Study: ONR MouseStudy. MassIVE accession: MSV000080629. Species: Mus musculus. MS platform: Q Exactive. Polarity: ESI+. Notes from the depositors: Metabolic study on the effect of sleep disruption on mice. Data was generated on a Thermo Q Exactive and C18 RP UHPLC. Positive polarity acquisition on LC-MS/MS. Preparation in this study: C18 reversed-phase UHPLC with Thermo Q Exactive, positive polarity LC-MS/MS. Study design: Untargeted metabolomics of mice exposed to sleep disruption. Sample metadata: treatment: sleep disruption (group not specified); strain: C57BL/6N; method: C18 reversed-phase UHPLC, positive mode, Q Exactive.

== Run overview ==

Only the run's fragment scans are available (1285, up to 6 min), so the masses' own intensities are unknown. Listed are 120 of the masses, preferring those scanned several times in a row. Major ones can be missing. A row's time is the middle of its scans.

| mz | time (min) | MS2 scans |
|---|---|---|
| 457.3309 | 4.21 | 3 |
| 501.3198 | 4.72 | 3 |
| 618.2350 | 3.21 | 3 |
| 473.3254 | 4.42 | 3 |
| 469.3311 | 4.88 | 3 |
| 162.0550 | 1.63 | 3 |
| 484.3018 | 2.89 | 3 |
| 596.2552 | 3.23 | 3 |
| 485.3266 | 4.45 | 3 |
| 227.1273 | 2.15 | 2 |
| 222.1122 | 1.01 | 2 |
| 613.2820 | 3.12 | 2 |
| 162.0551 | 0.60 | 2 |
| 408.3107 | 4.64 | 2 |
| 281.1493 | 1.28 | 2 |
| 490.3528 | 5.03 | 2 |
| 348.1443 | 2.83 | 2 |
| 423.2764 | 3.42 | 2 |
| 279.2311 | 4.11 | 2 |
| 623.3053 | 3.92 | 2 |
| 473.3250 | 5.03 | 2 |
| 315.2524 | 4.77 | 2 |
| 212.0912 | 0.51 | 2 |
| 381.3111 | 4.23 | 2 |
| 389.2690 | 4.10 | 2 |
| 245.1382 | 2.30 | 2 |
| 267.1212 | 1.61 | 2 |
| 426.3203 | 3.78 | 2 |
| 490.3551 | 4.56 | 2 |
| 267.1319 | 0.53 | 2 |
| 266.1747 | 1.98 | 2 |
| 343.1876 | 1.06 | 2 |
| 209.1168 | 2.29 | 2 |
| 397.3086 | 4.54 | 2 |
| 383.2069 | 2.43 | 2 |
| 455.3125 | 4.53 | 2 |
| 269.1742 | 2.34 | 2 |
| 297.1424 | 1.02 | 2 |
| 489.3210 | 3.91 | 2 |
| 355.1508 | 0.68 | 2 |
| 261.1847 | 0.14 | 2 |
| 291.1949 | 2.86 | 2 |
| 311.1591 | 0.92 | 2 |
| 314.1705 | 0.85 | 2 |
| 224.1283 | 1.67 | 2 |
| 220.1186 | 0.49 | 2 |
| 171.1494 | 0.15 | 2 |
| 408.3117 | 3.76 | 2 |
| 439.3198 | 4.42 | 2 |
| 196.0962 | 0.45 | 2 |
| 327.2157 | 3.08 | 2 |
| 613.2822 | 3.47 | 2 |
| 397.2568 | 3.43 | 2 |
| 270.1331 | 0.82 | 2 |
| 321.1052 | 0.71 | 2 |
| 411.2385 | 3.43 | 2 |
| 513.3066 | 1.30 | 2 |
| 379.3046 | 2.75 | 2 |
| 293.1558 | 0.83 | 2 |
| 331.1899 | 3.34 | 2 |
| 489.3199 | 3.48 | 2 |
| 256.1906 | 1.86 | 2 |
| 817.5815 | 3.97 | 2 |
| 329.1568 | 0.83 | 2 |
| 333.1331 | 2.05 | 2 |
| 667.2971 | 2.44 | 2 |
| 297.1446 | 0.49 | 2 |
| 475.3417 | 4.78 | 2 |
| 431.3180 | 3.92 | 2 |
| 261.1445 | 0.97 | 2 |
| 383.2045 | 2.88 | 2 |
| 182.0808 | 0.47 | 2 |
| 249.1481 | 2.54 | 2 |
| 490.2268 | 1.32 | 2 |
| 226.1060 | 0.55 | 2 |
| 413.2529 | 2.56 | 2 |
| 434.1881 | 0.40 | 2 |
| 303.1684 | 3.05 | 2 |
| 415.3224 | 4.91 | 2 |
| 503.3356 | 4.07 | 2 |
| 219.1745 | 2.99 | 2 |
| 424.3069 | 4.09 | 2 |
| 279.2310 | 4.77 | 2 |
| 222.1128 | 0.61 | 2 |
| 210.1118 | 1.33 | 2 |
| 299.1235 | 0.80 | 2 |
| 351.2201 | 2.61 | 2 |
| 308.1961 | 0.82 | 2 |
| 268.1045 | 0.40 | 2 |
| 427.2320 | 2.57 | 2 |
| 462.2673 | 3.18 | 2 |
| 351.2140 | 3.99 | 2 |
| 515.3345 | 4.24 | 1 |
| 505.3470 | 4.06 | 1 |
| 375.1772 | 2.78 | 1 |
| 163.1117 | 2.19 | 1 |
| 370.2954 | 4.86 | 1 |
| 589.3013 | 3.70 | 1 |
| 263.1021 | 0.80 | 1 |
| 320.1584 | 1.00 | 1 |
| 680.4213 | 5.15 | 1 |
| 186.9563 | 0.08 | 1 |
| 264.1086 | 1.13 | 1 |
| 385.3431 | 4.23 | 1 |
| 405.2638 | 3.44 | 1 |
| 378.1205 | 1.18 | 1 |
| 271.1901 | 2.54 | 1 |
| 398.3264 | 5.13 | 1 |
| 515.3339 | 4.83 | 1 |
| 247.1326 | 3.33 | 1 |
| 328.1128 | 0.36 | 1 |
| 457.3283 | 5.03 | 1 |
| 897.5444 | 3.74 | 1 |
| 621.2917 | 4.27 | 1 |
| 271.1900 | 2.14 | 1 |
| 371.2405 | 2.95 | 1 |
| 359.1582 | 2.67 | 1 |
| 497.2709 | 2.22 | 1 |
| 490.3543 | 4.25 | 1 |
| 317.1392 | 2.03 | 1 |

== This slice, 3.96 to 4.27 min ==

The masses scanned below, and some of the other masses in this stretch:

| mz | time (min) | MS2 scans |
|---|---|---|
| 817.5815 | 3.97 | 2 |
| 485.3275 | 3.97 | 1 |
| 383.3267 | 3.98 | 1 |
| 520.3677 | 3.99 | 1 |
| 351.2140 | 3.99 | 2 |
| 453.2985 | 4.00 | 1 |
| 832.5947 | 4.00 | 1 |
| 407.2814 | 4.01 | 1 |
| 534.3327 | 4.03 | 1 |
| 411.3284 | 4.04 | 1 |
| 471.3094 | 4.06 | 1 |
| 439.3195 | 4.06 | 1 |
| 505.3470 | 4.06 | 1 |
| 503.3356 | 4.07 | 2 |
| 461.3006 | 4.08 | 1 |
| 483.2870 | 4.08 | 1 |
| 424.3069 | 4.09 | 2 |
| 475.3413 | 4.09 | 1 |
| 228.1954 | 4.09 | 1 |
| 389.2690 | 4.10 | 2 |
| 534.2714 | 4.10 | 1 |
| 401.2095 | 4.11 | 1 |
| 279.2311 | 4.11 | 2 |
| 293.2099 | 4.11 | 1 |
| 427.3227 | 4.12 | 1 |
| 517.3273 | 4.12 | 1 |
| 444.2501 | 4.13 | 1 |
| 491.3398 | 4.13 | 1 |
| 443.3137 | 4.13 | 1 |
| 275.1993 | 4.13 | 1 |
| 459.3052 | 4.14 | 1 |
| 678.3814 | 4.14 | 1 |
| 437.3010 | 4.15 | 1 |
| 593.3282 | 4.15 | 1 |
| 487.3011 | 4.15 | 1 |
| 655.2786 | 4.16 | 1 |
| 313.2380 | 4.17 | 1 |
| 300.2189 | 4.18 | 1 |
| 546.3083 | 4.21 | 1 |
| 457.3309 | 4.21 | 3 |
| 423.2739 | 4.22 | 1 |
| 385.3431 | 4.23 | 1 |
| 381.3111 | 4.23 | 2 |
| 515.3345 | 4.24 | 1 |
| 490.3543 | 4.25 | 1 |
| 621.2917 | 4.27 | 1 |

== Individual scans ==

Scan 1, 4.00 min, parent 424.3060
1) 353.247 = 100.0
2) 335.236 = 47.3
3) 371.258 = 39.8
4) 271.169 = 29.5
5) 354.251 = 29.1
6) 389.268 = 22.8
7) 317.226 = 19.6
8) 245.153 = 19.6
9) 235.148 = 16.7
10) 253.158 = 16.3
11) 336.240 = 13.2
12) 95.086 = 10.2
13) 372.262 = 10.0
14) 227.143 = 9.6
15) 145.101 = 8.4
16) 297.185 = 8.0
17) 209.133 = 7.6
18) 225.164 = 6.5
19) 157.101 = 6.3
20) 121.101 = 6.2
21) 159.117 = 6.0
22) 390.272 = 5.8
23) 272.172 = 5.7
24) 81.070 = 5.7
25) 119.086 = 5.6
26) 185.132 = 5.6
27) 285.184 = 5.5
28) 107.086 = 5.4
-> Tentatively 7-Ketodeoxycholic acid, CC(CCC(=O)O)C1CCC2C3C(=O)CC4CC(O)CCC4(C)C3CC(O)C12C (C24H38O5, [M+NH4]+). Likely class: Steroids and steroid derivatives.
Peak assignments: 81.070 C6H9+; 95.086 C7H11+; 107.086 C8H11+; 119.086 C9H11+; 145.101 C11H13+; 157.101 C12H13+; 159.117 C12H15+; 185.132 C14H17+; 209.133 C16H17+; 225.164 C17H21+; 227.143 C16H19O+; 335.236 C24H31O+; 353.247 C24H33O2+; 371.258 C24H35O3+ (loss of 2 H2O + NH3); 389.268 C24H37O4+ (loss of H2O + NH3)
Candidates for C24H38O5 [M+NH4]+, with the chance of each: 7-Ketodeoxycholic acid, CC(CCC(=O)O)C1CCC2C3C(=O)CC4CC(O)CCC4(C)C3CC(O)C12C (0.66); none of these (0.34)

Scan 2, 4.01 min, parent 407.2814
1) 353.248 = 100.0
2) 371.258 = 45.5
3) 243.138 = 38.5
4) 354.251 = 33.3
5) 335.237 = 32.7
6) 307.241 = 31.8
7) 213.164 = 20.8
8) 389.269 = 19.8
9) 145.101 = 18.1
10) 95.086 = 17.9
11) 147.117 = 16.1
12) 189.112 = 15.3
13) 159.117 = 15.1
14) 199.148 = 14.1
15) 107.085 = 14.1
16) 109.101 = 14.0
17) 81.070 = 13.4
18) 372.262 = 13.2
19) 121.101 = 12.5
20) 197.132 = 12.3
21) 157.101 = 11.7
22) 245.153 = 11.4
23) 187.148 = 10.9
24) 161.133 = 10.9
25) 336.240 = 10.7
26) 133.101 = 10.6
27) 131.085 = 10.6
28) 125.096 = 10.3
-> Elutes with scan 1, and the two masses fit one molecule, C24H38O5, as [M+NH4]+ there and [M+H]+ here. Without that clue: 3-alpha-7-beta-12-keto, C24H38O5, [M+H]+, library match (level 2). SMILES CC(CCC(=O)O)C1CCC2C3C(O)CC4CC(O)CCC4(C)C3CC(=O)C12C No standard was run, so an isomer is possible. (Steroids and steroid derivatives).
Peak assignments: 81.070 C6H9+; 95.086 C7H11+; 107.085 C8H11+; 109.101 C8H13+; 131.085 C10H11+; 145.101 C11H13+; 147.117 C11H15+; 157.101 C12H13+; 159.117 C12H15+; 161.133 C12H17+; 187.148 C14H19+; 197.132 C15H17+; 199.148 C15H19+; 213.164 C16H21+ (loss of C8H18O5); 245.153 C16H21O2+ (loss of C8H18O3); 307.241 C23H31+; 335.237 C24H31O+; 353.248 C24H33O2+ (loss of 3 H2O); 371.258 C24H35O3+ (loss of 2 H2O); 389.269 C24H37O4+ (loss of H2O)

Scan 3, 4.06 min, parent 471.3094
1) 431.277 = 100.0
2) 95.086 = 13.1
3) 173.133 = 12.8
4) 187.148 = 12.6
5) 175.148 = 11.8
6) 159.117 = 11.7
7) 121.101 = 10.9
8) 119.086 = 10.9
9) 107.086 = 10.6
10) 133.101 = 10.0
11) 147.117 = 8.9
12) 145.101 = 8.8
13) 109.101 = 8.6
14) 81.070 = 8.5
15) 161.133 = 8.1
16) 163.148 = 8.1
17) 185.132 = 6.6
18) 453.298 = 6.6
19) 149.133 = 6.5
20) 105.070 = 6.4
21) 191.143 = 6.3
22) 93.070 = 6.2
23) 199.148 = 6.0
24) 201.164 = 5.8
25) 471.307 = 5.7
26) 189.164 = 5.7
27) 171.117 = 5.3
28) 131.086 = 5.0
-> Best ion formula, uncertain: C27H44NaO5+.
Peak assignments: 81.070 C6H9+; 93.070 C7H9+; 95.086 C7H11+; 105.070 C8H9+; 107.086 C8H11+; 109.101 C8H13+; 119.086 C9H11+; 131.086 C10H11+; 145.101 C11H13+; 147.117 C11H15+; 149.133 C11H17+; 159.117 C12H15+; 161.133 C12H17+; 163.148 C12H19+; 171.117 C13H15+; 173.133 C13H17+; 175.148 C13H19+; 185.132 C14H17+; 187.148 C14H19+; 189.164 C14H21+; 191.143 C13H19O+; 199.148 C15H19+; 201.164 C15H21+; 453.298 C27H42NaO4+ (loss of H2O); 471.307 C27H44NaO5+ precursor
Candidates for C27H44O5 [M+Na]+, with the chance of each: C=CCC1C(O)C2C(CC(O)C3(C)C(C(C)CCC(=O)O)CCC23)C2(C)CCC(O)CC12 (0.06); C=CCOC(=O)CCC(C)C1CCC2C3C(O)CC4CC(O)CCC4(C)C3CC(O)C12C (0.05); none of these (0.89)

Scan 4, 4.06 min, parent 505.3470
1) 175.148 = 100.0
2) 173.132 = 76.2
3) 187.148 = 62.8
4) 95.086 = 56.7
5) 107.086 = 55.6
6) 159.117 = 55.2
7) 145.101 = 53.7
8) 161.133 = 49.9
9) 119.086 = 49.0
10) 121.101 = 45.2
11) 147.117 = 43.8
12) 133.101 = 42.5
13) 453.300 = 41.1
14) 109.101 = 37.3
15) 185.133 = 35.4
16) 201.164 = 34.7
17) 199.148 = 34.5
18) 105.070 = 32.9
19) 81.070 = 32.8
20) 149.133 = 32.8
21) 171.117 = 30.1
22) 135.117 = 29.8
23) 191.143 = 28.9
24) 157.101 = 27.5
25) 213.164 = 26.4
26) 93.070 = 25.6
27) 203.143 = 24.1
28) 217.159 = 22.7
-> Low-mass fragments fit 173.132 C13H17+, 171.117 C13H15+, 161.133 C12H17+, 159.117 C12H15+, 157.101 C12H13+, 149.133 C11H17+, 147.117 C11H15+, 145.101 C11H13+, 135.117 C10H15+, 119.086 C9H11+, 109.101 C8H13+, 107.086 C8H11+, 105.070 C8H9+, 95.086 C7H11+, 93.070 C7H9+, 81.070 C6H9+. Candidate ion formulas, none certain: C25H49N2O8+ 0.11; C37H45O+ 0.09. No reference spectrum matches.

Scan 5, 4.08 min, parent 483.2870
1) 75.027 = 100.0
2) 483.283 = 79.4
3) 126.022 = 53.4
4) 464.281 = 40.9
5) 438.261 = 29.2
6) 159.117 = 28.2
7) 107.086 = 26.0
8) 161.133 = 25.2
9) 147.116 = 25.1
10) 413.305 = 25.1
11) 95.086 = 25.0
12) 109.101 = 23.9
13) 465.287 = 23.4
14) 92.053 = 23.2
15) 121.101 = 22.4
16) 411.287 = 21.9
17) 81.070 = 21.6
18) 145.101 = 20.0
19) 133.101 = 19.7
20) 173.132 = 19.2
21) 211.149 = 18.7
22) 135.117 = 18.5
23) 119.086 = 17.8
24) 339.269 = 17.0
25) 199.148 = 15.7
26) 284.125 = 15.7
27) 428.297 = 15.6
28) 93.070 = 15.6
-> Low-mass fragments fit 173.132 C13H17+, 161.133 C12H17+, 159.117 C12H15+, 147.116 C11H15+, 145.101 C11H13+, 135.117 C10H15+, 119.086 C9H11+, 109.101 C8H13+, 107.086 C8H11+, 95.086 C7H11+, 93.070 C7H9+, 81.070 C6H9+. Formula: undetermined. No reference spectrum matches.

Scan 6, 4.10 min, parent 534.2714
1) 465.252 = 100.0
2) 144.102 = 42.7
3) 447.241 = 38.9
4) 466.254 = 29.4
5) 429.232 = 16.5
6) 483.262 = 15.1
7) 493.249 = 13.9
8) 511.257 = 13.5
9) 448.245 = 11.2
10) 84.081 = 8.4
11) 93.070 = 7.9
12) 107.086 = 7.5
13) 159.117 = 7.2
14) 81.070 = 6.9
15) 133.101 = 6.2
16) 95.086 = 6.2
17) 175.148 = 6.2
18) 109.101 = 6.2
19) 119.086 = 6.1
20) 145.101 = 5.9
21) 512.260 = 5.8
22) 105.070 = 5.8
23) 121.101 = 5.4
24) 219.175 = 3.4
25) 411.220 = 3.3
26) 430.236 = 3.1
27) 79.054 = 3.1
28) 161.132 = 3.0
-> Low-mass fragments fit 159.117 C12H15+, 145.101 C11H13+, 119.086 C9H11+, 109.101 C8H13+, 107.086 C8H11+, 105.070 C8H9+, 95.086 C7H11+, 93.070 C7H9+, 84.081 C5H10N+, 81.070 C6H9+. Candidate ion formulas, none certain: C25H44NO9S+ 0.10. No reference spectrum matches.

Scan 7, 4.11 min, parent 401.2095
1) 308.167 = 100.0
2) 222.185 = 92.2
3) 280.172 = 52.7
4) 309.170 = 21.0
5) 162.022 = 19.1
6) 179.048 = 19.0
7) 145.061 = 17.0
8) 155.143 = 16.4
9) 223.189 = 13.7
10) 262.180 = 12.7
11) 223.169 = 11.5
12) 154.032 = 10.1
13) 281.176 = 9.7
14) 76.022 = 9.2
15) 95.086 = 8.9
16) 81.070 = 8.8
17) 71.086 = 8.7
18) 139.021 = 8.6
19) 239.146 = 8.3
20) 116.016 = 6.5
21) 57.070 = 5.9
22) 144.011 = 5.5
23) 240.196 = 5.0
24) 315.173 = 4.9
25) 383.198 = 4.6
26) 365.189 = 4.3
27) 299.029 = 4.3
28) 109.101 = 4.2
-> Ion C19H33N2O5S+, likely [M+H]+ of C19H32N2O5S; structure open. Likely class: Carboxylic acids and derivatives.
Peak assignments: 57.070 C4H9+; 71.086 C5H11+; 76.022 C2H6NS+; 81.070 C6H9+; 95.086 C7H11+; 109.101 C8H13+; 116.016 C4H6NOS+; 139.021 C7H7OS+; 144.011 C5H6NO2S+; 145.061 C5H9N2O3+; 154.032 C7H8NOS+; 155.143 C10H19O+; 162.022 C5H8NO3S+; 222.185 C14H24NO+ (loss of C5H9NO4S); 223.169 C14H23O2+ (loss of C5H10N2O3S); 239.146 C14H23OS+ (loss of C5H10N2O4); 240.196 C14H26NO2+ (loss of C5H7NO3S); 262.180 C16H24NO2+ (loss of C3H9NO3S); 280.172 C16H26NOS+ (loss of C3H7NO4); 308.167 C17H26NO2S+ (loss of C2H7NO3); 315.173 C15H27N2O3S+ (loss of C4H6O2); 365.189 C19H29N2O3S+ (loss of 2 H2O); 383.198 C19H31N2O4S+ (loss of H2O)

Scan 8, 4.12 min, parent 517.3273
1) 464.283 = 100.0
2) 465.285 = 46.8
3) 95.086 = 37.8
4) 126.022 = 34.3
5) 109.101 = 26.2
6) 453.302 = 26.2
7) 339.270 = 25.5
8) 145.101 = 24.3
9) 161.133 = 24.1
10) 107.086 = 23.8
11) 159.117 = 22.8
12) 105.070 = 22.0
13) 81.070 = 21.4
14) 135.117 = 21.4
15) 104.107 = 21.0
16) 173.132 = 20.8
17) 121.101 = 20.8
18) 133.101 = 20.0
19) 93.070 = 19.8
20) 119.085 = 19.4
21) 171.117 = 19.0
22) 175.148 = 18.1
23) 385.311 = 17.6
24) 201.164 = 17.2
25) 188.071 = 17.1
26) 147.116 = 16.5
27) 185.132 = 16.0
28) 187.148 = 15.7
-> Best ion formula, uncertain: C26H49N2O6S+. Likely class: Steroids and steroid derivatives.
Peak assignments: 81.070 C6H9+; 93.070 C7H9+; 95.086 C7H11+; 104.107 C5H14NO+; 105.070 C8H9+; 107.086 C8H11+; 109.101 C8H13+; 119.085 C9H11+; 126.022 C2H8NO3S+; 135.117 C10H15+; 145.101 C11H13+; 147.116 C11H15+; 159.117 C12H15+; 161.133 C12H17+; 171.117 C13H15+; 173.132 C13H17+; 175.148 C13H19+; 185.132 C14H17+; 187.148 C14H19+; 188.071 C11H10NO2+; 201.164 C15H21+; 464.283 C26H42NO4S+ (loss of 2 H2O + NH3)

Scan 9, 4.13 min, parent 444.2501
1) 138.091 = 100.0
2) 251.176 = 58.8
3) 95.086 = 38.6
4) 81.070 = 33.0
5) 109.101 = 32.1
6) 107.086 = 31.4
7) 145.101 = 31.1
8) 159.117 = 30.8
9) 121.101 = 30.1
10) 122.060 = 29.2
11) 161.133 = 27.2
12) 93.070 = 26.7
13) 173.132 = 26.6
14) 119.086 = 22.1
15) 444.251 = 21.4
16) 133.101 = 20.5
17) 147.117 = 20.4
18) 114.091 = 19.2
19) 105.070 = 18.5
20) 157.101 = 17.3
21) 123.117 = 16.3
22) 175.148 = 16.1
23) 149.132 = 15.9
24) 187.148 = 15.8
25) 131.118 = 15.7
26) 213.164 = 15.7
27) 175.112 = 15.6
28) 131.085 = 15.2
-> Low-mass fragments fit 173.132 C13H17+, 161.133 C12H17+, 159.117 C12H15+, 157.101 C12H13+, 149.132 C11H17+, 147.117 C11H15+, 145.101 C11H13+, 131.085 C10H11+, 123.117 C9H15+, 119.086 C9H11+, 109.101 C8H13+, 107.086 C8H11+, 105.070 C8H9+, 95.086 C7H11+, 93.070 C7H9+, 81.070 C6H9+. Candidate ion formulas, none certain: C22H39NO6P+ 0.34; C24H34N3O5+ 0.08. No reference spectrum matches.

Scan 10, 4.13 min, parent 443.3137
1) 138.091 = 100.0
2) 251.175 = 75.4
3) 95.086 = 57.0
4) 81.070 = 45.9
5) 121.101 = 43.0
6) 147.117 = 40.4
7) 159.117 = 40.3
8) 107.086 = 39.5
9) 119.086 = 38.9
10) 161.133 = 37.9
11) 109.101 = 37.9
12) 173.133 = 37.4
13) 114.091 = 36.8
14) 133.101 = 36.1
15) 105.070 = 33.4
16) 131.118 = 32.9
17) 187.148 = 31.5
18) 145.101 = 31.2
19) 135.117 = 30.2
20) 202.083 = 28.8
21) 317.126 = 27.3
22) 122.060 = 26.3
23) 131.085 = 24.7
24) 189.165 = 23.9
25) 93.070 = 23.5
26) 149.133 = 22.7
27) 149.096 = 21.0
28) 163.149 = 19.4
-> Best ion formula, uncertain: C28H43O4+.
Peak assignments: 81.070 C6H9+; 93.070 C7H9+; 95.086 C7H11+; 105.070 C8H9+; 107.086 C8H11+; 109.101 C8H13+; 119.086 C9H11+; 131.085 C10H11+; 135.117 C10H15+; 145.101 C11H13+; 147.117 C11H15+; 149.096 C10H13O+; 149.133 C11H17+; 159.117 C12H15+; 161.133 C12H17+; 163.149 C12H19+; 173.133 C13H17+; 187.148 C14H19+; 189.165 C14H21+

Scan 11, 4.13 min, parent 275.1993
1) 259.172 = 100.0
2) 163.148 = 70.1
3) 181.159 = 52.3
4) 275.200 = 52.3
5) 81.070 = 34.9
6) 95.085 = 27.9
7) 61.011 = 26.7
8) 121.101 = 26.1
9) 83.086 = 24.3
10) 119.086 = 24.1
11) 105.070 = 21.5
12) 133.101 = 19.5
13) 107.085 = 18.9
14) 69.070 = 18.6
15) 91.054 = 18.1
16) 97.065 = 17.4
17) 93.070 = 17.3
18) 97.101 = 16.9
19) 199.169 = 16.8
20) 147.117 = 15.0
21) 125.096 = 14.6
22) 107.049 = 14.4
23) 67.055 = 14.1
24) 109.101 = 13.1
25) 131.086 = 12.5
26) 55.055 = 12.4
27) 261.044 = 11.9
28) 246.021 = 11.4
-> Ion formula C18H27O2+; adduct and structure open.
Peak assignments: 55.055 C4H7+; 67.055 C5H7+; 69.070 C5H9+; 81.070 C6H9+ (loss of C12H18O2); 83.086 C6H11+ (loss of C12H16O2); 91.054 C7H7+ (loss of C11H20O2); 93.070 C7H9+ (loss of C11H18O2); 95.085 C7H11+ (loss of C11H16O2); 97.065 C6H9O+ (loss of C12H18O); 97.101 C7H13+ (loss of C11H14O2); 105.070 C8H9+ (loss of C10H18O2); 107.049 C7H7O+ (loss of C11H20O); 107.085 C8H11+ (loss of C10H16O2); 109.101 C8H13+ (loss of C10H14O2); 119.086 C9H11+ (loss of C9H16O2); 125.096 C8H13O+ (loss of C10H14O); 131.086 C10H11+ (loss of C8H16O2); 147.117 C11H15+ (loss of C7H12O2); 163.148 C12H19+ (loss of C6H8O2); 181.159 C12H21O+ (loss of C6H6O); 199.169 C12H23O2+ (loss of C6H4); 275.200 C18H27O2+ precursor

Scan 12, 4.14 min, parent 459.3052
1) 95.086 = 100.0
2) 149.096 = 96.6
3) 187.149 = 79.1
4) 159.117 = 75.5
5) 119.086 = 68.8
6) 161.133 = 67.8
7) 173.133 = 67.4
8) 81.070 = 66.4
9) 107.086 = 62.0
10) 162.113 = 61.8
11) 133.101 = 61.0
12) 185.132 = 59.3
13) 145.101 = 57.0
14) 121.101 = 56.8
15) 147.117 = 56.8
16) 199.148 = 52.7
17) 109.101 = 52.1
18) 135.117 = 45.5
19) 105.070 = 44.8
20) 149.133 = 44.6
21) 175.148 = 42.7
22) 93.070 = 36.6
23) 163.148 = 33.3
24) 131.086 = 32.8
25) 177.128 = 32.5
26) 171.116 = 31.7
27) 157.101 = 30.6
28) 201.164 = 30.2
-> Best ion formula, uncertain: C26H44NaO5+. This ion alone may not settle the call.
Peak assignments: 81.070 C6H9+; 93.070 C7H9+; 95.086 C7H11+; 105.070 C8H9+; 107.086 C8H11+; 109.101 C8H13+; 119.086 C9H11+; 131.086 C10H11+; 135.117 C10H15+; 145.101 C11H13+; 147.117 C11H15+; 149.096 C10H13O+; 149.133 C11H17+; 157.101 C12H13+; 159.117 C12H15+; 161.133 C12H17+; 163.148 C12H19+; 171.116 C13H15+; 173.133 C13H17+; 175.148 C13H19+; 177.128 C12H17O+; 185.132 C14H17+; 187.149 C14H19+; 199.148 C15H19+; 201.164 C15H21+

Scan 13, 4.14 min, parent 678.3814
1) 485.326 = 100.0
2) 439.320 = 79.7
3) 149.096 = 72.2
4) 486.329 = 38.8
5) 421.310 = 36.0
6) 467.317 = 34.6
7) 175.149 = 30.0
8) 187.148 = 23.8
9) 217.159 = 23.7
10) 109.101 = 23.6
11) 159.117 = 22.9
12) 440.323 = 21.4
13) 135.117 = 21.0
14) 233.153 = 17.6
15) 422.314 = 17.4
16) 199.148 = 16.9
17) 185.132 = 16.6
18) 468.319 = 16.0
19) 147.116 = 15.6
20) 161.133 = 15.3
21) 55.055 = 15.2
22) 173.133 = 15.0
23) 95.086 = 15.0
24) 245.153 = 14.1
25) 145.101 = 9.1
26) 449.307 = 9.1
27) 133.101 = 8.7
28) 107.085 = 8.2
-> Ion formula C36H56NO11+; adduct and structure open.
Peak assignments: 55.055 C4H7+; 95.086 C7H11+; 107.085 C8H11+; 109.101 C8H13+; 135.117 C10H15+; 145.101 C11H13+; 147.116 C11H15+; 149.096 C10H13O+; 159.117 C12H15+; 161.133 C12H17+; 173.133 C13H17+; 175.149 C13H19+; 185.132 C14H17+; 187.148 C14H19+; 199.148 C15H19+; 217.159 C15H21O+; 233.153 C15H21O2+; 245.153 C16H21O2+; 421.310 C29H41O2+; 439.320 C29H43O3+; 449.307 C30H41O3+; 467.317 C30H43O4+; 485.326 C30H45O5+ (loss of C6H11NO6)

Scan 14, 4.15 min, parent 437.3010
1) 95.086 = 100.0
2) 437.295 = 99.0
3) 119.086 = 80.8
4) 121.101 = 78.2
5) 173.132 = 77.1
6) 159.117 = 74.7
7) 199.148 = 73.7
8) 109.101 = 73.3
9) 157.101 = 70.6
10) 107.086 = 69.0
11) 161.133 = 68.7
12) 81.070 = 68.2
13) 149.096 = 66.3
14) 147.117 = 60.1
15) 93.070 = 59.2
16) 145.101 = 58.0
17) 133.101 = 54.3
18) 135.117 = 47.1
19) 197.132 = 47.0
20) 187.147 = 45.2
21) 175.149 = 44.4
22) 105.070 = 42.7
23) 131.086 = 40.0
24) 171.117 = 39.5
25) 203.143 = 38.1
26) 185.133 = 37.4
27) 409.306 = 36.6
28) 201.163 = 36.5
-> Mass differences fit CO to 409.306. Candidate ion formulas, none certain: C24H41N2O5+ 0.76. If right, neutral C24H40N2O5, [M+H]+. Assuming C24H41N2O5+: fragments: 409.306 C23H41N2O4+, 203.143 C14H19O+, 201.163 C15H21+, 199.148 C15H19+, 197.132 C15H17+, 187.147 C14H19+, 185.133 C14H17+, 175.149 C13H19+, 173.132 C13H17+, 171.117 C13H15+, 161.133 C12H17+, 159.117 C12H15+, 157.101 C12H13+, 149.096 C10H13O+, 147.117 C11H15+, 145.101 C11H13+, 135.117 C10H15+, 131.086 C10H11+, 119.086 C9H11+, 109.101 C8H13+, 107.086 C8H11+, 105.070 C8H9+, 95.086 C7H11+, 93.070 C7H9+, 81.070 C6H9+. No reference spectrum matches.

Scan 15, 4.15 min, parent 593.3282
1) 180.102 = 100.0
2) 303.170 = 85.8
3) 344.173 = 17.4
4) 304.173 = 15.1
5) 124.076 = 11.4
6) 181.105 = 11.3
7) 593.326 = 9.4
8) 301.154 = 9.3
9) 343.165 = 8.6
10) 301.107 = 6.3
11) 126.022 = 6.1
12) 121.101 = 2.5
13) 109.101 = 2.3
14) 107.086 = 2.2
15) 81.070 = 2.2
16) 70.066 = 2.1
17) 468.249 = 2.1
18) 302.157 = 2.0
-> Tentatively Urobilinogen, CCC1=C(C)C(Cc2[nH]c(Cc3[nH]c(CC4NC(=O)C(C)=C4CC)c(C)c3CCC(=O)O)c(CCC(=O)O)c2C)NC1=O (C33H44N4O6, [M+H]+). Likely class: Tetrapyrroles and derivatives.
Peak assignments: 124.076 C7H10NO+; 180.102 C10H14NO2+; 301.154 C17H21N2O3+; 303.170 C17H23N2O3+; 343.165 C19H23N2O4+; 344.173 C19H24N2O4+•; 593.326 C33H45N4O6+ precursor
Candidates for C33H44N4O6 [M+H]+, with the chance of each: Urobilinogen, CCC1=C(C)C(Cc2[nH]c(Cc3[nH]c(CC4NC(=O)C(C)=C4CC)c(C)c3CCC(=O)O)c(CCC(=O)O)c2C)NC1=O (0.60); CCC1=C(C)C(Cc2[nH]c(Cc3[nH]c(CC4NC(=O)C(CC)=C4C)c(C)c3CCC(=O)O)c(CCC(=O)O)c2C)NC1=O (0.06); none of these (0.34)

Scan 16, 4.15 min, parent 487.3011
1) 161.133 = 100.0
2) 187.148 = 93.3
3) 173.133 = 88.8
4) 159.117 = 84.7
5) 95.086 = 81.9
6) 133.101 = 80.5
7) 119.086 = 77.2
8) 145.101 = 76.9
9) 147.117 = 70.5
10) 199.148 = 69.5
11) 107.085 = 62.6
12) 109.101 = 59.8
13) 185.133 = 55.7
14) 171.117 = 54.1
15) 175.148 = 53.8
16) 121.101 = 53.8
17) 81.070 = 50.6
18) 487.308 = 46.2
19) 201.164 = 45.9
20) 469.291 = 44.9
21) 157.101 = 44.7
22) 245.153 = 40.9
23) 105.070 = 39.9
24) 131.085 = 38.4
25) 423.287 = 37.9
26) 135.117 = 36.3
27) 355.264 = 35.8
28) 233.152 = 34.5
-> Ion C27H44NaO6+, likely [M+Na]+ of C27H44O6; structure open. This ion alone may not settle the call.
Peak assignments: 81.070 C6H9+; 95.086 C7H11+; 105.070 C8H9+; 107.085 C8H11+; 109.101 C8H13+; 119.086 C9H11+; 131.085 C10H11+; 135.117 C10H15+; 145.101 C11H13+; 147.117 C11H15+; 157.101 C12H13+; 159.117 C12H15+; 161.133 C12H17+; 171.117 C13H15+; 173.133 C13H17+; 175.148 C13H19+; 185.133 C14H17+; 187.148 C14H19+; 199.148 C15H19+; 201.164 C15H21+; 245.153 C16H21O2+; 355.264 C24H35O2+; 423.287 C26H40NaO3+ (loss of CH2O2 + H2O); 469.291 C27H42NaO5+ (loss of H2O); 487.308 C27H44NaO6+ precursor

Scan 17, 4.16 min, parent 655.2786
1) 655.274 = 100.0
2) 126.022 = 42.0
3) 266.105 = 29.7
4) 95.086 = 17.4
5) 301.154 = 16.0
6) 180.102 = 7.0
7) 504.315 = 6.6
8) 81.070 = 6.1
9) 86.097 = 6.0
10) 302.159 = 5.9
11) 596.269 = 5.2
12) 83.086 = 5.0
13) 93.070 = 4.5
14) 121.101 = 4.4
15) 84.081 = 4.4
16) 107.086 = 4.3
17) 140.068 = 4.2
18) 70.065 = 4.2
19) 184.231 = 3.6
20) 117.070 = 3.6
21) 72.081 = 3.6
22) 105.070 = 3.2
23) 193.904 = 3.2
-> Low-mass fragments fit 117.070 C9H9+, 107.086 C8H11+, 105.070 C8H9+, 95.086 C7H11+, 93.070 C7H9+, 86.097 C5H12N+, 84.081 C5H10N+, 83.086 C6H11+, 81.070 C6H9+, 72.081 C4H10N+, 70.065 C4H8N+. Formula: undetermined. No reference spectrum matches.

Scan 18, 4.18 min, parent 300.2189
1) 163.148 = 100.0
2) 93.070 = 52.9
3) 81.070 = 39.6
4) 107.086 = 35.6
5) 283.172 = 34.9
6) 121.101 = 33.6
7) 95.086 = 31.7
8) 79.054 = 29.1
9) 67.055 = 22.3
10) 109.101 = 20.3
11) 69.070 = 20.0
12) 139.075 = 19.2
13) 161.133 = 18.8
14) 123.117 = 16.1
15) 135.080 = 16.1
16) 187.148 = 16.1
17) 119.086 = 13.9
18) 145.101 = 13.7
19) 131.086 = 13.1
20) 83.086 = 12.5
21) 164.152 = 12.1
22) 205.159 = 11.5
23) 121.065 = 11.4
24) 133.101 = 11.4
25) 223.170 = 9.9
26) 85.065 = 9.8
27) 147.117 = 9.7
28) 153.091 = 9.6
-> Ion C16H30NO4+, likely [M+NH4]+ of C16H26O4; structure open. This scan alone may not settle the call.
Peak assignments: 67.055 C5H7+; 69.070 C5H9+; 79.054 C6H7+; 81.070 C6H9+; 83.086 C6H11+; 85.065 C5H9O+; 93.070 C7H9+; 95.086 C7H11+; 107.086 C8H11+ (loss of C8H19NO4); 109.101 C8H13+ (loss of C8H17NO4); 119.086 C9H11+; 121.065 C8H9O+; 123.117 C9H15+ (loss of C7H15NO4); 131.086 C10H11+; 135.080 C9H11O+; 139.075 C8H11O2+ (loss of C8H19NO2); 145.101 C11H13+; 147.117 C11H15+; 153.091 C9H13O2+ (loss of C7H17NO2); 161.133 C12H17+; 163.148 C12H19+ (loss of C4H11NO4); 187.148 C14H19+; 205.159 C14H21O+; 223.170 C14H23O2+ (loss of C2H7NO2)

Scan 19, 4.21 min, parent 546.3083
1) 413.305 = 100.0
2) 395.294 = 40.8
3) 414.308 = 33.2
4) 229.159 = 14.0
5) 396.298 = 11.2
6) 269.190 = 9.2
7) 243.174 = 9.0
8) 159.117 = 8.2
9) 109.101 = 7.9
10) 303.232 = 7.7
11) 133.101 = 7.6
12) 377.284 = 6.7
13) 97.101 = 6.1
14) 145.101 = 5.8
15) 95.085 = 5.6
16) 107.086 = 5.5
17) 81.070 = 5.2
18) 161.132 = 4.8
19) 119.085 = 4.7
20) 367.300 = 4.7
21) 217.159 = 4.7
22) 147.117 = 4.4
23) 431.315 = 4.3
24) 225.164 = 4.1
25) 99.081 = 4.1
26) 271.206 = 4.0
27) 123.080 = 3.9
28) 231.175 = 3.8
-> Best ion formula, uncertain: C27H48NO8S+.

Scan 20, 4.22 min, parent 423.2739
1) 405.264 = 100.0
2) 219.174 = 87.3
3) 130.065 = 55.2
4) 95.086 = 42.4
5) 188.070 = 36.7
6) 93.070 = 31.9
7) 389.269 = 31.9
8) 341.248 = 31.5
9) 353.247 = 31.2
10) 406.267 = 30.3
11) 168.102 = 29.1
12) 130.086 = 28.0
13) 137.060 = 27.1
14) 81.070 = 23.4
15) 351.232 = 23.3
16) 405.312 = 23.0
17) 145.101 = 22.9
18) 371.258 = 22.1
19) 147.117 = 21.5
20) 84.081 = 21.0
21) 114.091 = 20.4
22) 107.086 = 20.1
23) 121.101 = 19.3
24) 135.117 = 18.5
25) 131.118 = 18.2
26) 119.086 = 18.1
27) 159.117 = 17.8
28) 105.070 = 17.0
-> Mass differences fit H2O to 405.264. Low-mass fragments fit 159.117 C12H15+, 147.117 C11H15+, 145.101 C11H13+, 135.117 C10H15+, 130.065 C9H8N+, 119.086 C9H11+, 107.086 C8H11+, 105.070 C8H9+, 95.086 C7H11+, 93.070 C7H9+, 84.081 C5H10N+, 81.070 C6H9+. Possible markers: 130.065 (indole methylene), 84.081 (lysine or pipecolate immonium). Candidate ion formulas, none certain: C25H35N4O2+ 0.13. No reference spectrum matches.

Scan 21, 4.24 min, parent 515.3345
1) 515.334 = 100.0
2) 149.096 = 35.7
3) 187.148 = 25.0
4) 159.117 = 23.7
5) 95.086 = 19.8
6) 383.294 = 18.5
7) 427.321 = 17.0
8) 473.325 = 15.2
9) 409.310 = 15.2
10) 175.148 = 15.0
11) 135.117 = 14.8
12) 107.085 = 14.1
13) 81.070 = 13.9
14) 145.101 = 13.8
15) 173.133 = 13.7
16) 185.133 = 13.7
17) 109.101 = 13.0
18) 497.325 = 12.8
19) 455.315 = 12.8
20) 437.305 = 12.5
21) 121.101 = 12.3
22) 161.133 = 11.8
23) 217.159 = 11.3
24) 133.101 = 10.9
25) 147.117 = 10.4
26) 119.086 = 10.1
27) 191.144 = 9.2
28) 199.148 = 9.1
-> C31H47O6+ fits the precursor's mass; [M+H]+ of C31H46O6. Structure not assigned.
Peak assignments: 81.070 C6H9+; 95.086 C7H11+; 107.085 C8H11+; 109.101 C8H13+; 119.086 C9H11+; 135.117 C10H15+; 145.101 C11H13+; 147.117 C11H15+; 149.096 C10H13O+; 159.117 C12H15+; 161.133 C12H17+; 173.133 C13H17+; 175.148 C13H19+; 185.133 C14H17+; 187.148 C14H19+; 191.144 C13H19O+; 199.148 C15H19+; 217.159 C15H21O+; 383.294 C26H39O2+ (loss of C5H8O4); 409.310 C28H41O2+ (loss of C3H6O4); 427.321 C28H43O3+ (loss of C3H4O3); 437.305 C29H41O3+ (loss of C2H6O3); 455.315 C29H43O4+ (loss of C2H4O2); 473.325 C29H45O5+ (loss of C2H2O); 497.325 C31H45O5+ (loss of H2O); 515.334 C31H47O6+ precursor

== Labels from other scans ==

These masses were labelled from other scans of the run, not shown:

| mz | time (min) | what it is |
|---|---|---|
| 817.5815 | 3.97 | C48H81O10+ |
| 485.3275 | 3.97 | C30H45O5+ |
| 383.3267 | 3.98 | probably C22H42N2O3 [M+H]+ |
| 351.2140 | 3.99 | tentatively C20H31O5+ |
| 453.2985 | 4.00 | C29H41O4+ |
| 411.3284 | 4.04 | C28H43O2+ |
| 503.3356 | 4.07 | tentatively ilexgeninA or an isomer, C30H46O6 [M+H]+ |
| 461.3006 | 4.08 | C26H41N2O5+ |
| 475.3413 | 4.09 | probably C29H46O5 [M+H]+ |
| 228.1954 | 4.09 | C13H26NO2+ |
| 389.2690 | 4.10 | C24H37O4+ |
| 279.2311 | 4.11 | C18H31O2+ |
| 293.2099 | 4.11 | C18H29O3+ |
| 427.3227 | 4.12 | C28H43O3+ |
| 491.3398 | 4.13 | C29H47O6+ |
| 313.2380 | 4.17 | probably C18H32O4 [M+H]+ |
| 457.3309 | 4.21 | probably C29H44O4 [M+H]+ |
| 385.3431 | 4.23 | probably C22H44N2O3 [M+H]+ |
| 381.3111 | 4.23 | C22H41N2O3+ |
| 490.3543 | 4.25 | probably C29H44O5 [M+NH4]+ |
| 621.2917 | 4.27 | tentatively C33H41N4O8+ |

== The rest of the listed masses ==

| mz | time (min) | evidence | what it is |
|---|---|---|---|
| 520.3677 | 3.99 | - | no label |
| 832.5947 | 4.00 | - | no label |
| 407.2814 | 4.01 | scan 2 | putatively 3-alpha-7-beta-12-keto, C24H38O5 [M+H]+ |
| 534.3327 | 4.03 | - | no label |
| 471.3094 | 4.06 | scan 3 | tentatively C27H44NaO5+ |
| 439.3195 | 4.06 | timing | probably [M+H-2H2O]+ of the molecule that gives 475.3413 (C29H46O5) |
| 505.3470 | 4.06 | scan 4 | no label |
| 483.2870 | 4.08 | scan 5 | no label |
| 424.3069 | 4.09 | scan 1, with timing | tentatively 7-Ketodeoxycholic acid, C24H38O5 [M+NH4]+, though it may just be [M+NH4]+ of the molecule that gives 407.2814 (putatively 3-alpha-7-beta-12-keto) |
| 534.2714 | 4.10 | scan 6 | no label |
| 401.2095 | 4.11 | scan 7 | probably C19H32N2O5S [M+H]+ |
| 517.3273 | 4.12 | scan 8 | tentatively C26H49N2O6S+ |
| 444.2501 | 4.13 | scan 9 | no label |
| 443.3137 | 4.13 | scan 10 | tentatively C28H43O4+ |
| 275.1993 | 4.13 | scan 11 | C18H27O2+ |
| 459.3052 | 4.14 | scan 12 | tentatively C26H44NaO5+ |
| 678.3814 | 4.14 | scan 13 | C36H56NO11+ |
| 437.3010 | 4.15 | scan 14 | no label |
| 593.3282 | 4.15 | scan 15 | tentatively Urobilinogen, C33H44N4O6 [M+H]+ |
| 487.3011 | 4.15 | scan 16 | probably C27H44O6 [M+Na]+ |
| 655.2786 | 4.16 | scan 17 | no label |
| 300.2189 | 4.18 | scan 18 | probably C16H26O4 [M+NH4]+ |
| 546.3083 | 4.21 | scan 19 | tentatively C27H48NO8S+ |
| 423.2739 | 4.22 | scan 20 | no label |
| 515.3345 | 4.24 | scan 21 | probably C31H46O6 [M+H]+ |

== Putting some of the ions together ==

- At 4.09 min, 2 masses probably come from one molecule, C29H46O5: 475.3413 [M+H]+ and 439.3195 [M+H-2H2O]+.